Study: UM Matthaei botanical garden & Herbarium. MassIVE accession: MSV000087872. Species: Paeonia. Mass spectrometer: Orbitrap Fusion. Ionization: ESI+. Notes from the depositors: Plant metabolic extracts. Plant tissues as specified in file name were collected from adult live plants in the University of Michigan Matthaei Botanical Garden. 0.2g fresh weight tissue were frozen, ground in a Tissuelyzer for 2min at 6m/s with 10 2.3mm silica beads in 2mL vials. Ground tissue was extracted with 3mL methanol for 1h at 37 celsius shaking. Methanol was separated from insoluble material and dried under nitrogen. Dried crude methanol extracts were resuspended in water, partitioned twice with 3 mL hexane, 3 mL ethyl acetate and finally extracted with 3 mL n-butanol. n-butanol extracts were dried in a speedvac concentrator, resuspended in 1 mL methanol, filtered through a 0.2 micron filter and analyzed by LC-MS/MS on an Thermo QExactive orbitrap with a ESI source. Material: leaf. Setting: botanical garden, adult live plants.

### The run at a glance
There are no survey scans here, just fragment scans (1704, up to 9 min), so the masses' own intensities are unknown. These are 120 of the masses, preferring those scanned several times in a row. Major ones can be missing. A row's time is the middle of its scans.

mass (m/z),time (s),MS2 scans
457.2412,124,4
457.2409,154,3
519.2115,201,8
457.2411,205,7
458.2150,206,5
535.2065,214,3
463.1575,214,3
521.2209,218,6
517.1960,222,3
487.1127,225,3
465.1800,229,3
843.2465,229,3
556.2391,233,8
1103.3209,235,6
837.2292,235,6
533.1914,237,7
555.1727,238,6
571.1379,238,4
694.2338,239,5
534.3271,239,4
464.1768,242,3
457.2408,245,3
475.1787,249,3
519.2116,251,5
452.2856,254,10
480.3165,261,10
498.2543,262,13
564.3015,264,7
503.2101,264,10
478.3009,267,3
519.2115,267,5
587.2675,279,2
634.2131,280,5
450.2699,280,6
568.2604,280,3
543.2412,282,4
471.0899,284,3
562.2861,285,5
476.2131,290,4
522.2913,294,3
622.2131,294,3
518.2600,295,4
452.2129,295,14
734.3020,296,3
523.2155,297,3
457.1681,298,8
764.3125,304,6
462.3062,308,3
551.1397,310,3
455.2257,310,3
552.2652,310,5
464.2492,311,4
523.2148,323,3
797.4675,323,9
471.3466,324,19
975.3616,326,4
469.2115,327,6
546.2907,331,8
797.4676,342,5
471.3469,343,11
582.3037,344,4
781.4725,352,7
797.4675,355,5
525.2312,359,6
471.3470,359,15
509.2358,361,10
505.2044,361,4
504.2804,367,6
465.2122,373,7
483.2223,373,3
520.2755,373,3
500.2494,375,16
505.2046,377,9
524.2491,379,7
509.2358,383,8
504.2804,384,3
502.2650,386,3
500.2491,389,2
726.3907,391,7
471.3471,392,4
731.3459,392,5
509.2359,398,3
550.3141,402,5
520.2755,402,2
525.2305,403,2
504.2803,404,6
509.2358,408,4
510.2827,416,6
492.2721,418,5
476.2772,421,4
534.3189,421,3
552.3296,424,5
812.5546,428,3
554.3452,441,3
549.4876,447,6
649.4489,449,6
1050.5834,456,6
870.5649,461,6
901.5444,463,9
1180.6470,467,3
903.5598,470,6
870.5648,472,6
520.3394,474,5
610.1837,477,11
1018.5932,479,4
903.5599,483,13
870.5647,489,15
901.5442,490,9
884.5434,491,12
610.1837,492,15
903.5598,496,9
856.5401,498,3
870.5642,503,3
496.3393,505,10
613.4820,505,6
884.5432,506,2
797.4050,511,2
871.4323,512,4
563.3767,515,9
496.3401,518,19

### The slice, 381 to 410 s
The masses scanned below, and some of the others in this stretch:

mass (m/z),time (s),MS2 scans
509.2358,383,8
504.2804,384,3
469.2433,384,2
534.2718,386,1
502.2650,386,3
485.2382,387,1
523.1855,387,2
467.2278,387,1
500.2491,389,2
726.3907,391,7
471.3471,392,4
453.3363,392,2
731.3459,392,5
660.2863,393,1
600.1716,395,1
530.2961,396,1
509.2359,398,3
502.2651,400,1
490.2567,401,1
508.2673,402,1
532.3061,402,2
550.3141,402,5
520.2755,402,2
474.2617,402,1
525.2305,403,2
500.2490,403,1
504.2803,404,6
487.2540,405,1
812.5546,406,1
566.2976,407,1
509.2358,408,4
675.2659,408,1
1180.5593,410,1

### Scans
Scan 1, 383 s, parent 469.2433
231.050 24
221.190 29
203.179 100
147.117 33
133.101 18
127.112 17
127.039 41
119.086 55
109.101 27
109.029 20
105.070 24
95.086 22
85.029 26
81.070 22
Composition C24H37O9+; not identified further.
Peak formulas, by exact mass:
- m/z 81.070 C6H9+
- m/z 85.029 C4H5O2+
- m/z 95.086 C7H11+
- m/z 105.070 C8H9+
- m/z 109.029 C6H5O2+
- m/z 109.101 C8H13+
- m/z 119.086 C9H11+
- m/z 127.039 C6H7O3+
- m/z 127.112 C8H15O+
- m/z 133.101 C10H13+
- m/z 147.117 C11H15+
- m/z 203.179 C15H23+
- m/z 221.190 C15H25O+
- m/z 231.050 C9H11O7+

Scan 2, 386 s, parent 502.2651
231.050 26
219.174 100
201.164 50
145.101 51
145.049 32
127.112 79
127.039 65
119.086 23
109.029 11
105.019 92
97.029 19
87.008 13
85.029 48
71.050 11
Likely formula C24H36O10 ([M+NH4]+, ion C24H40NO10+). A better scan would help confirm this.
Peak formulas, by exact mass:
- m/z 71.050 C4H7O+
- m/z 85.029 C4H5O2+
- m/z 87.008 C3H3O3+
- m/z 97.029 C5H5O2+
- m/z 105.019 C3H5O4+
- m/z 109.029 C6H5O2+
- m/z 119.086 C9H11+
- m/z 127.039 C6H7O3+
- m/z 127.112 C8H15O+
- m/z 145.049 C6H9O4+
- m/z 145.101 C11H13+
- m/z 201.164 C15H21+
- m/z 219.174 C15H23O+
- m/z 231.050 C9H11O7+

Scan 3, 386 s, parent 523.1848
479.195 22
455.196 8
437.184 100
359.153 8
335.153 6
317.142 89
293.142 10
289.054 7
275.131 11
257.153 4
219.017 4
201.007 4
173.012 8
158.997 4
Precursor loses CO2 to 479.195, C3H2O3 to 437.184.

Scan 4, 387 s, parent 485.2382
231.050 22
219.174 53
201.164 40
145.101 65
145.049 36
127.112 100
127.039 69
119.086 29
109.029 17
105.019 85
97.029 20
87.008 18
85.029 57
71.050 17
Elutes with scan 2, and together they fit one molecule, C24H36O10, as [M+NH4]+ there and [M+H]+ here. So this ion is probably C24H37O10+.
Peak formulas, by exact mass:
- m/z 71.050 C4H7O+
- m/z 85.029 C4H5O2+
- m/z 87.008 C3H3O3+
- m/z 97.029 C5H5O2+
- m/z 105.019 C3H5O4+
- m/z 109.029 C6H5O2+
- m/z 119.086 C9H11+
- m/z 127.039 C6H7O3+
- m/z 127.112 C8H15O+
- m/z 145.049 C6H9O4+
- m/z 145.101 C11H13+
- m/z 201.164 C15H21+
- m/z 219.174 C15H23O+
- m/z 231.050 C9H11O7+

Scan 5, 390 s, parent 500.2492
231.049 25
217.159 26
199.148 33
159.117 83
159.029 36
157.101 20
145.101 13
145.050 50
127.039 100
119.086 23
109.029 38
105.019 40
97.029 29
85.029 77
Likely formula C24H34O10 ([M+NH4]+, ion C24H38NO10+).
Peak formulas, by exact mass:
- m/z 85.029 C4H5O2+
- m/z 97.029 C5H5O2+
- m/z 105.019 C3H5O4+
- m/z 109.029 C6H5O2+
- m/z 119.086 C9H11+
- m/z 127.039 C6H7O3+
- m/z 145.050 C6H9O4+
- m/z 145.101 C11H13+
- m/z 157.101 C12H13+
- m/z 159.029 C6H7O5+
- m/z 159.117 C12H15+
- m/z 199.148 C15H19+
- m/z 217.159 C15H21O+

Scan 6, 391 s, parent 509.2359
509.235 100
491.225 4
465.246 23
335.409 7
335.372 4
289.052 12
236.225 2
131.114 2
Likely formula C24H38O10 ([M+Na]+, ion C24H38NaO10+).
Peak formulas, by exact mass:
- m/z 289.052 C9H14NaO9+
- m/z 465.246 C23H38NaO8+
- m/z 491.225 C24H36NaO9+
- m/z 509.235 C24H38NaO10+ (precursor)

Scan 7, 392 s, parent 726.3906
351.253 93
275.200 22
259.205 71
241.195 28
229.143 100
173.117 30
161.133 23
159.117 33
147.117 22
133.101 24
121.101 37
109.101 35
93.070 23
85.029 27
Ion formula probably C33H60NO16+.
Peak formulas, by exact mass:
- m/z 85.029 C4H5O2+
- m/z 93.070 C7H9+
- m/z 109.101 C8H13+
- m/z 121.101 C9H13+
- m/z 133.101 C10H13+
- m/z 147.117 C11H15+
- m/z 159.117 C12H15+
- m/z 161.133 C12H17+
- m/z 173.117 C9H17O3+
- m/z 229.143 C12H21O4+
- m/z 241.195 C18H25+
- m/z 259.205 C18H27O+
- m/z 351.253 C21H35O4+

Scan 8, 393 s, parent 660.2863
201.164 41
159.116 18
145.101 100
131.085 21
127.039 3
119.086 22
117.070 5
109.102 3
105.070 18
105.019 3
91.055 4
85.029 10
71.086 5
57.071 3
Likely formula C30H42O15 ([M+NH4]+, ion C30H46NO15+). A better scan would help confirm this.
Peak formulas, by exact mass:
- m/z 71.086 C5H11+
- m/z 85.029 C4H5O2+
- m/z 105.070 C8H9+
- m/z 117.070 C9H9+
- m/z 119.086 C9H11+
- m/z 131.085 C10H11+
- m/z 145.101 C11H13+
- m/z 159.116 C12H15+
- m/z 201.164 C15H21+

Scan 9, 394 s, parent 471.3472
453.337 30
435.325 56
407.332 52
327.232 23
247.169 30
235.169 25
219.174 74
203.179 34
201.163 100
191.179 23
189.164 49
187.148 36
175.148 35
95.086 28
Likely formula C30H46O4 ([M+H]+, ion C30H47O4+).
Structure candidates, most likely first:
- CC1(C)CCC2(C(=O)O)CCC3(C)C(=CCC4C5(C)CCC(=O)C(C)(CO)C5CCC43C)C2C1 as [M+H]+, p=0.08
- C=C(C)C1CCC2(C(=O)O)CCC3(C)C(CCC4C5(C)CCC(=O)C(C)(C)C5C(O)CC43C)C12 as [M+H]+, p=0.07
- Asiatic Acid, CC1CCC2(C(=O)O)CCC3(C)C(=CCC4C5(C)CC(O)C(O)C(C)(CO)C5CCC43C)C2C1C as [M+H-H2O]+, p=0.03
- none of these, p=0.82
Peak formulas, by exact mass:
- m/z 95.086 C7H11+
- m/z 175.148 C13H19+
- m/z 187.148 C14H19+
- m/z 189.164 C14H21+
- m/z 191.179 C14H23+
- m/z 201.163 C15H21+
- m/z 203.179 C15H23+
- m/z 219.174 C15H23O+
- m/z 235.169 C15H23O2+
- m/z 247.169 C16H23O2+
- m/z 327.232 C22H31O2+
- m/z 407.332 C29H43O+
- m/z 435.325 C30H43O2+
- m/z 453.337 C30H45O3+

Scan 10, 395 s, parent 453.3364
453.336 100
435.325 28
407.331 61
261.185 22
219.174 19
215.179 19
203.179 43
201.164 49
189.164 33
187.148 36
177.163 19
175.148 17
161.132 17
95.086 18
Composition C30H45O3+; not identified further.
Peak formulas, by exact mass:
- m/z 95.086 C7H11+
- m/z 161.132 C12H17+
- m/z 175.148 C13H19+
- m/z 177.163 C13H21+
- m/z 187.148 C14H19+
- m/z 189.164 C14H21+
- m/z 201.164 C15H21+
- m/z 203.179 C15H23+
- m/z 215.179 C16H23+
- m/z 219.174 C15H23O+
- m/z 261.185 C17H25O2+
- m/z 407.331 C29H43O+
- m/z 453.336 C30H45O3+ (precursor)

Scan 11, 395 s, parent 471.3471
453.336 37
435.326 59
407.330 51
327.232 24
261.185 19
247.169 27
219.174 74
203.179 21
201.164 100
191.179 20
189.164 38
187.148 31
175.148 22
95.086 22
Likely formula C30H46O4 ([M+H]+, ion C30H47O4+).
Structure candidates, most likely first:
- CC1(C)CCC2(C(=O)O)CCC3(C)C(=CCC4C5(C)CCC(=O)C(C)(CO)C5CCC43C)C2C1 as [M+H]+, p=0.08
- C=C(C)C1CCC2(C(=O)O)CCC3(C)C(CCC4C5(C)CCC(=O)C(C)(C)C5C(O)CC43C)C12 as [M+H]+, p=0.07
- Asiatic Acid, CC1CCC2(C(=O)O)CCC3(C)C(=CCC4C5(C)CC(O)C(O)C(C)(CO)C5CCC43C)C2C1C as [M+H-H2O]+, p=0.03
- none of these, p=0.82
Peak formulas, by exact mass:
- m/z 95.086 C7H11+
- m/z 175.148 C13H19+
- m/z 187.148 C14H19+
- m/z 189.164 C14H21+
- m/z 191.179 C14H23+
- m/z 201.164 C15H21+
- m/z 203.179 C15H23+
- m/z 219.174 C15H23O+
- m/z 247.169 C16H23O2+
- m/z 261.185 C17H25O2+
- m/z 327.232 C22H31O2+
- m/z 407.330 C29H43O+
- m/z 435.326 C30H43O2+
- m/z 453.336 C30H45O3+

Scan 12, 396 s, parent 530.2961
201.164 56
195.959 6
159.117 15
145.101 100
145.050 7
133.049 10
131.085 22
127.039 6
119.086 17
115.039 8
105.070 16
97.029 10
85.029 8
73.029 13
Likely formula C26H40O10 ([M+NH4]+, ion C26H44NO10+).
Peak formulas, by exact mass:
- m/z 73.029 C3H5O2+
- m/z 85.029 C4H5O2+
- m/z 97.029 C5H5O2+
- m/z 105.070 C8H9+
- m/z 115.039 C5H7O3+
- m/z 119.086 C9H11+
- m/z 127.039 C6H7O3+
- m/z 131.085 C10H11+
- m/z 133.049 C5H9O4+
- m/z 145.050 C6H9O4+
- m/z 145.101 C11H13+
- m/z 159.117 C12H15+
- m/z 201.164 C15H21+

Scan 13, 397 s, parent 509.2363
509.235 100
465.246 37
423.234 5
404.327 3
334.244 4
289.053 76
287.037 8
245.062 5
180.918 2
Likely formula C24H38O10 ([M+Na]+, ion C24H38NaO10+).
Peak formulas, by exact mass:
- m/z 245.062 C8H14NaO7+
- m/z 287.037 C9H12NaO9+
- m/z 289.053 C9H14NaO9+
- m/z 465.246 C23H38NaO8+
- m/z 509.235 C24H38NaO10+ (precursor)

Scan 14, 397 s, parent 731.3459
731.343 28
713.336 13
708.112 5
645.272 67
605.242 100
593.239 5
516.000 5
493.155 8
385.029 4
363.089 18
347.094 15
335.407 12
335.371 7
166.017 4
C40H48FN4O8+ fits the precursor's mass; [M+H]+ of C40H47FN4O8. Structure not assigned.
Peak formulas, by exact mass:
- m/z 363.089 C19H12FN4O3+
- m/z 593.239 C31H34FN4O7+
- m/z 605.242 C32H34FN4O7+
- m/z 645.272 C35H38FN4O7+
- m/z 713.336 C40H46FN4O7+
- m/z 731.343 C40H48FN4O8+ (precursor)

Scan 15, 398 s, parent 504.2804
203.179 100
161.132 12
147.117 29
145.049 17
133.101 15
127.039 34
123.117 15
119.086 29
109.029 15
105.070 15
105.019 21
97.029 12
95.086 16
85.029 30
Likely formula C24H38O10 ([M+NH4]+, ion C24H42NO10+).
Peak formulas, by exact mass:
- m/z 85.029 C4H5O2+
- m/z 95.086 C7H11+
- m/z 97.029 C5H5O2+
- m/z 105.019 C3H5O4+
- m/z 105.070 C8H9+
- m/z 109.029 C6H5O2+
- m/z 119.086 C9H11+
- m/z 123.117 C9H15+
- m/z 127.039 C6H7O3+
- m/z 133.101 C10H13+
- m/z 145.049 C6H9O4+
- m/z 147.117 C11H15+
- m/z 161.132 C12H17+
- m/z 203.179 C15H23+

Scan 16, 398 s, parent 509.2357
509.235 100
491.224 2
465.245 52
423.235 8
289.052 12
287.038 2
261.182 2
Likely formula C24H38O10 ([M+Na]+, ion C24H38NaO10+).
Peak formulas, by exact mass:
- m/z 289.052 C9H14NaO9+
- m/z 423.235 C21H36NaO7+
- m/z 465.245 C23H38NaO8+
- m/z 509.235 C24H38NaO10+ (precursor)

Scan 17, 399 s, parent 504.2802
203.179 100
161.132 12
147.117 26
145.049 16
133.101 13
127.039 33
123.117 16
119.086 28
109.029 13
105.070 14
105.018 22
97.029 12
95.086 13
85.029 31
Likely formula C24H38O10 ([M+NH4]+, ion C24H42NO10+).
Peak formulas, by exact mass:
- m/z 85.029 C4H5O2+
- m/z 95.086 C7H11+
- m/z 97.029 C5H5O2+
- m/z 105.018 C3H5O4+
- m/z 105.070 C8H9+
- m/z 109.029 C6H5O2+
- m/z 119.086 C9H11+
- m/z 123.117 C9H15+
- m/z 127.039 C6H7O3+
- m/z 133.101 C10H13+
- m/z 145.049 C6H9O4+
- m/z 147.117 C11H15+
- m/z 161.132 C12H17+
- m/z 203.179 C15H23+

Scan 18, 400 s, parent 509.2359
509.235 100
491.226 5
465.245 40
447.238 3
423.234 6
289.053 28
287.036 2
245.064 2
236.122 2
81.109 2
Likely formula C24H38O10 ([M+Na]+, ion C24H38NaO10+).
Peak formulas, by exact mass:
- m/z 245.064 C8H14NaO7+
- m/z 289.053 C9H14NaO9+
- m/z 465.245 C23H38NaO8+
- m/z 491.226 C24H36NaO9+
- m/z 509.235 C24H38NaO10+ (precursor)

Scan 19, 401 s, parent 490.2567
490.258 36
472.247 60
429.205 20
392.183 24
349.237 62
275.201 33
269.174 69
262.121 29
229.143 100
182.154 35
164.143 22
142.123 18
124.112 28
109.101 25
Precursor loses H2O to 472.247, C2H8NO4P to 349.237. Ranked ion formulas (unconfirmed): C23H41NO8P+ 0.83. The first would be C23H40NO8P as [M+H]+. If C23H41NO8P+: peaks explained: 472.247 C23H39NO7P+, 429.205 C21H34O7P+, 392.183 C17H31NO7P+, 349.237 C21H33O4+, 275.201 C18H27O2+, 269.174 C15H25O4+, 262.121 C11H21NO4P+, 229.143 C12H21O4+, 182.154 C11H20NO+, 164.143 C11H18N+, 142.123 C8H16NO+, 124.112 C8H14N+, 109.101 C8H13+.

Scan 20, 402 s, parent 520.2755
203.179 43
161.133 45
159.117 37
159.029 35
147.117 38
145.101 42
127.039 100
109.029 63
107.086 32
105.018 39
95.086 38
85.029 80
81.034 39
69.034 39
Likely formula C24H38O11 ([M+NH4]+, ion C24H42NO11+).
Peak formulas, by exact mass:
- m/z 69.034 C4H5O+
- m/z 81.034 C5H5O+
- m/z 85.029 C4H5O2+
- m/z 95.086 C7H11+
- m/z 105.018 C3H5O4+
- m/z 107.086 C8H11+
- m/z 109.029 C6H5O2+
- m/z 127.039 C6H7O3+
- m/z 145.101 C11H13+
- m/z 147.117 C11H15+
- m/z 159.029 C6H7O5+
- m/z 159.117 C12H15+
- m/z 161.133 C12H17+
- m/z 203.179 C15H23+

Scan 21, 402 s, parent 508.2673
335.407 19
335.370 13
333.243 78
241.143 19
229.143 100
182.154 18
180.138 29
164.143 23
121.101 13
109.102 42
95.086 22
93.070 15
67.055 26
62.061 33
Low-mass fragments fit 164.143 C11H18N+, 121.101 C9H13+, 109.102 C8H13+, 95.086 C7H11+, 93.070 C7H9+. Ranked ion formulas (unconfirmed): C23H43NO9P+ 0.10.

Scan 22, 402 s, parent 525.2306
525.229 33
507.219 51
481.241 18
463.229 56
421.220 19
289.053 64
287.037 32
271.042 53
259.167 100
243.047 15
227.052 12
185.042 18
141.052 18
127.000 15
Comes out with scan 20, and the two masses fit one molecule, C24H38O11, as [M+NH4]+ there and [M+Na]+ here. So this ion is probably C24H38NaO11+.
Peak formulas, by exact mass:
- m/z 127.000 C3H4NaO4+
- m/z 141.052 C5H10NaO3+
- m/z 185.042 C6H10NaO5+
- m/z 227.052 C8H12NaO6+
- m/z 243.047 C8H12NaO7+
- m/z 259.167 C15H24NaO2+
- m/z 271.042 C9H12NaO8+
- m/z 287.037 C9H12NaO9+
- m/z 289.053 C9H14NaO9+
- m/z 421.220 C21H34NaO7+
- m/z 481.241 C23H38NaO9+
- m/z 525.229 C24H38NaO11+ (precursor)

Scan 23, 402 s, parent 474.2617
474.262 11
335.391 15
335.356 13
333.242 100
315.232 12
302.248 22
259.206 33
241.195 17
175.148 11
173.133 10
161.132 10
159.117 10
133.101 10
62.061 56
[M+H]+ of LPE 18:4, C23H40NO7P (rule-based lipid annotation).
Peak formulas, by exact mass:
- m/z 62.061 C2H8NO+
- m/z 133.101 C10H13+
- m/z 159.117 C12H15+
- m/z 161.132 C12H17+
- m/z 173.133 C13H17+
- m/z 175.148 C13H19+
- m/z 241.195 C18H25+
- m/z 259.206 C18H27O+
- m/z 302.248 C20H32NO+
- m/z 315.232 C21H31O2+
- m/z 333.242 C21H33O3+
- m/z 474.262 C23H41NO7P+ (precursor)

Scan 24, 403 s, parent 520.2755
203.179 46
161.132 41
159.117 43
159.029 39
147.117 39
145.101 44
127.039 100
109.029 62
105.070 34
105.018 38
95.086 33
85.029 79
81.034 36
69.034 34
Likely formula C24H38O11 ([M+NH4]+, ion C24H42NO11+).
Peak formulas, by exact mass:
- m/z 69.034 C4H5O+
- m/z 81.034 C5H5O+
- m/z 85.029 C4H5O2+
- m/z 95.086 C7H11+
- m/z 105.018 C3H5O4+
- m/z 105.070 C8H9+
- m/z 109.029 C6H5O2+
- m/z 127.039 C6H7O3+
- m/z 145.101 C11H13+
- m/z 147.117 C11H15+
- m/z 159.029 C6H7O5+
- m/z 159.117 C12H15+
- m/z 161.132 C12H17+
- m/z 203.179 C15H23+

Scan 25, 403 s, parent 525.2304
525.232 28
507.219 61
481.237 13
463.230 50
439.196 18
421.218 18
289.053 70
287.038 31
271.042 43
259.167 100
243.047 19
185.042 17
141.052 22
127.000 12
Elutes with scan 20, and the two masses fit one molecule, C24H38O11, as [M+NH4]+ there and [M+Na]+ here. So this ion is probably C24H38NaO11+.
Peak formulas, by exact mass:
- m/z 127.000 C3H4NaO4+
- m/z 141.052 C5H10NaO3+
- m/z 185.042 C6H10NaO5+
- m/z 243.047 C8H12NaO7+
- m/z 259.167 C15H24NaO2+
- m/z 271.042 C9H12NaO8+
- m/z 287.038 C9H12NaO9+
- m/z 289.053 C9H14NaO9+
- m/z 439.196 C22H31O9+
- m/z 463.230 C23H36NaO8+
- m/z 507.219 C24H36NaO10+
- m/z 525.232 C24H38NaO11+ (precursor)

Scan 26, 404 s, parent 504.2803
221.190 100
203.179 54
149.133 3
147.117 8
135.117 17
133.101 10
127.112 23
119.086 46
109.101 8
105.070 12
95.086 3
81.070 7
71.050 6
Likely formula C24H38O10 ([M+NH4]+, ion C24H42NO10+).
Peak formulas, by exact mass:
- m/z 71.050 C4H7O+
- m/z 81.070 C6H9+
- m/z 105.070 C8H9+
- m/z 109.101 C8H13+
- m/z 119.086 C9H11+
- m/z 127.112 C8H15O+
- m/z 133.101 C10H13+
- m/z 135.117 C10H15+
- m/z 147.117 C11H15+
- m/z 203.179 C15H23+
- m/z 221.190 C15H25O+

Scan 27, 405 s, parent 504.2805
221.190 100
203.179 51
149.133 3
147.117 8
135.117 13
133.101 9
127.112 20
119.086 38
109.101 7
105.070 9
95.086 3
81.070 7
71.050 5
Likely formula C24H38O10 ([M+NH4]+, ion C24H42NO10+).
Peak formulas, by exact mass:
- m/z 71.050 C4H7O+
- m/z 81.070 C6H9+
- m/z 105.070 C8H9+
- m/z 109.101 C8H13+
- m/z 119.086 C9H11+
- m/z 127.112 C8H15O+
- m/z 133.101 C10H13+
- m/z 135.117 C10H15+
- m/z 147.117 C11H15+
- m/z 203.179 C15H23+
- m/z 221.190 C15H25O+

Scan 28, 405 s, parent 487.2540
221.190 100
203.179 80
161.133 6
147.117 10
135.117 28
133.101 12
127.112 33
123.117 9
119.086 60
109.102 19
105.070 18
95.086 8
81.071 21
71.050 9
Appears at about the same time as scan 15, and the two masses fit one molecule, C24H38O10, as [M+NH4]+ there and [M+H]+ here. That would make the ion C24H39O10+.
Peak formulas, by exact mass:
- m/z 71.050 C4H7O+
- m/z 81.071 C6H9+
- m/z 95.086 C7H11+
- m/z 105.070 C8H9+
- m/z 109.102 C8H13+
- m/z 119.086 C9H11+
- m/z 123.117 C9H15+
- m/z 127.112 C8H15O+
- m/z 133.101 C10H13+
- m/z 135.117 C10H15+
- m/z 147.117 C11H15+
- m/z 161.133 C12H17+
- m/z 203.179 C15H23+
- m/z 221.190 C15H25O+

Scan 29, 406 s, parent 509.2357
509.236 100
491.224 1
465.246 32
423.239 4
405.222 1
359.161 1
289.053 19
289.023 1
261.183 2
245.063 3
Comes out with scan 15, and the two masses fit one molecule, C24H38O10, as [M+NH4]+ there and [M+Na]+ here. That would make the ion C24H38NaO10+.
Peak formulas, by exact mass:
- m/z 245.063 C8H14NaO7+
- m/z 261.183 C15H26NaO2+
- m/z 289.053 C9H14NaO9+
- m/z 423.239 C23H35O7+
- m/z 465.246 C23H38NaO8+
- m/z 491.224 C24H36NaO9+
- m/z 509.236 C24H38NaO10+ (precursor)

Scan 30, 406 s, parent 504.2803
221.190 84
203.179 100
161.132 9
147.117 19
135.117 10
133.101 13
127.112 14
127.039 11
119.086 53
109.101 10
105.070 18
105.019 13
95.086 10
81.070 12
Likely formula C24H38O10 ([M+NH4]+, ion C24H42NO10+).
Peak formulas, by exact mass:
- m/z 81.070 C6H9+
- m/z 95.086 C7H11+
- m/z 105.019 C3H5O4+
- m/z 105.070 C8H9+
- m/z 109.101 C8H13+
- m/z 119.086 C9H11+
- m/z 127.039 C6H7O3+
- m/z 127.112 C8H15O+
- m/z 133.101 C10H13+
- m/z 135.117 C10H15+
- m/z 147.117 C11H15+
- m/z 161.132 C12H17+
- m/z 203.179 C15H23+
- m/z 221.190 C15H25O+

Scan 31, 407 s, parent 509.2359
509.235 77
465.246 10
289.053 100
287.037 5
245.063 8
Elutes with scan 15, and the two masses fit one molecule, C24H38O10, as [M+NH4]+ there and [M+Na]+ here. The ion is then C24H38NaO10+.
Peak formulas, by exact mass:
- m/z 245.063 C8H14NaO7+
- m/z 287.037 C9H12NaO9+
- m/z 289.053 C9H14NaO9+
- m/z 465.246 C23H38NaO8+
- m/z 509.235 C24H38NaO10+ (precursor)

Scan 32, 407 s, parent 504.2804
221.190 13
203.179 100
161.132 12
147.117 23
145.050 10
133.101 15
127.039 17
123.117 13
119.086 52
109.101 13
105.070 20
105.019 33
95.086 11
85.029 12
Likely formula C24H38O10 ([M+NH4]+, ion C24H42NO10+).
Peak formulas, by exact mass:
- m/z 85.029 C4H5O2+
- m/z 95.086 C7H11+
- m/z 105.019 C3H5O4+
- m/z 105.070 C8H9+
- m/z 109.101 C8H13+
- m/z 119.086 C9H11+
- m/z 123.117 C9H15+
- m/z 127.039 C6H7O3+
- m/z 133.101 C10H13+
- m/z 145.050 C6H9O4+
- m/z 147.117 C11H15+
- m/z 161.132 C12H17+
- m/z 203.179 C15H23+
- m/z 221.190 C15H25O+

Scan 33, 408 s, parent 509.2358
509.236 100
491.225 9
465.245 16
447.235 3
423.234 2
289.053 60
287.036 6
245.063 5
Comes out with scan 15, and the two masses fit one molecule, C24H38O10, as [M+NH4]+ there and [M+Na]+ here. The ion is then C24H38NaO10+.
Peak formulas, by exact mass:
- m/z 245.063 C8H14NaO7+
- m/z 289.053 C9H14NaO9+
- m/z 447.235 C23H36NaO7+
- m/z 465.245 C23H38NaO8+
- m/z 491.225 C24H36NaO9+
- m/z 509.236 C24H38NaO10+ (precursor)

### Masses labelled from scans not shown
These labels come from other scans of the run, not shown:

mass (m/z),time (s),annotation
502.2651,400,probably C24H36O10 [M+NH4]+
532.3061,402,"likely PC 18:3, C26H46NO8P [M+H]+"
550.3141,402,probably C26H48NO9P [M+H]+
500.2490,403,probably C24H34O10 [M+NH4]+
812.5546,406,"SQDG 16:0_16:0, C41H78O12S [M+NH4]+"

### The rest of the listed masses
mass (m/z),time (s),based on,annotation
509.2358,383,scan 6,probably C24H38O10 [M+Na]+
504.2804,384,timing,probably [M+NH4]+ of the molecule that gives 509.2358 (C24H38O10)
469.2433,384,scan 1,C24H37O9+
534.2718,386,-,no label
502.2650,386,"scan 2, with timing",probably [M+NH4]+ of the molecule that gives 485.2382 (C24H36O10)
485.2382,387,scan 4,probably C24H36O10 [M+H]+
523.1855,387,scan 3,no label
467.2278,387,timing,probably [M+H-H2O]+ of the molecule that gives 485.2382 (C24H36O10)
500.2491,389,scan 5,probably C24H34O10 [M+NH4]+
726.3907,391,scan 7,tentatively C33H60NO16+
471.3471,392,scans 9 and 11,probably C30H46O4 [M+H]+
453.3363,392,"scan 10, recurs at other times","C30H45O3+ (perhaps background, or a peak's tail)"
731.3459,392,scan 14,probably C40H47FN4O8 [M+H]+
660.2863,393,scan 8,probably C30H42O15 [M+NH4]+
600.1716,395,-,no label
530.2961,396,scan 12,probably C26H40O10 [M+NH4]+
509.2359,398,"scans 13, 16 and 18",probably C24H38O10 [M+Na]+
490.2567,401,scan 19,no label
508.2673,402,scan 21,no label
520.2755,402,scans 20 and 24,probably C24H38O11 [M+NH4]+
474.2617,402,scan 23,"LPE 18:4, C23H40NO7P [M+H]+"
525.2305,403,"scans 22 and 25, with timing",probably [M+Na]+ of the molecule that gives 520.2755 (C24H38O11)
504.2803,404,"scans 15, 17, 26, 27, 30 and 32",probably C24H38O10 [M+NH4]+
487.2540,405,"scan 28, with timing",probably [M+H]+ of the molecule that gives 504.2803 (C24H38O10)
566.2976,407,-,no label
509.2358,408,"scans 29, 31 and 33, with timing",probably [M+Na]+ of the molecule that gives 504.2803 (C24H38O10)
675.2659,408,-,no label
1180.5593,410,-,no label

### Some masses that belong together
- At 383 s, 2 masses probably come from one molecule, C24H38O10: 509.2358 [M+Na]+ and 504.2804 [M+NH4]+.
- At 387 s, 3 masses probably come from one molecule, C24H36O10: 485.2382 [M+H]+, 502.2650 [M+NH4]+ and 467.2278 [M+H-H2O]+.
- At 402 s, 2 masses probably come from one molecule, C24H38O11: 520.2755 [M+NH4]+ and 525.2305 [M+Na]+.
- At 404 s, 3 masses probably come from one molecule, C24H38O10: 504.2803 [M+NH4]+, 487.2540 [M+H]+ and 509.2358 [M+Na]+.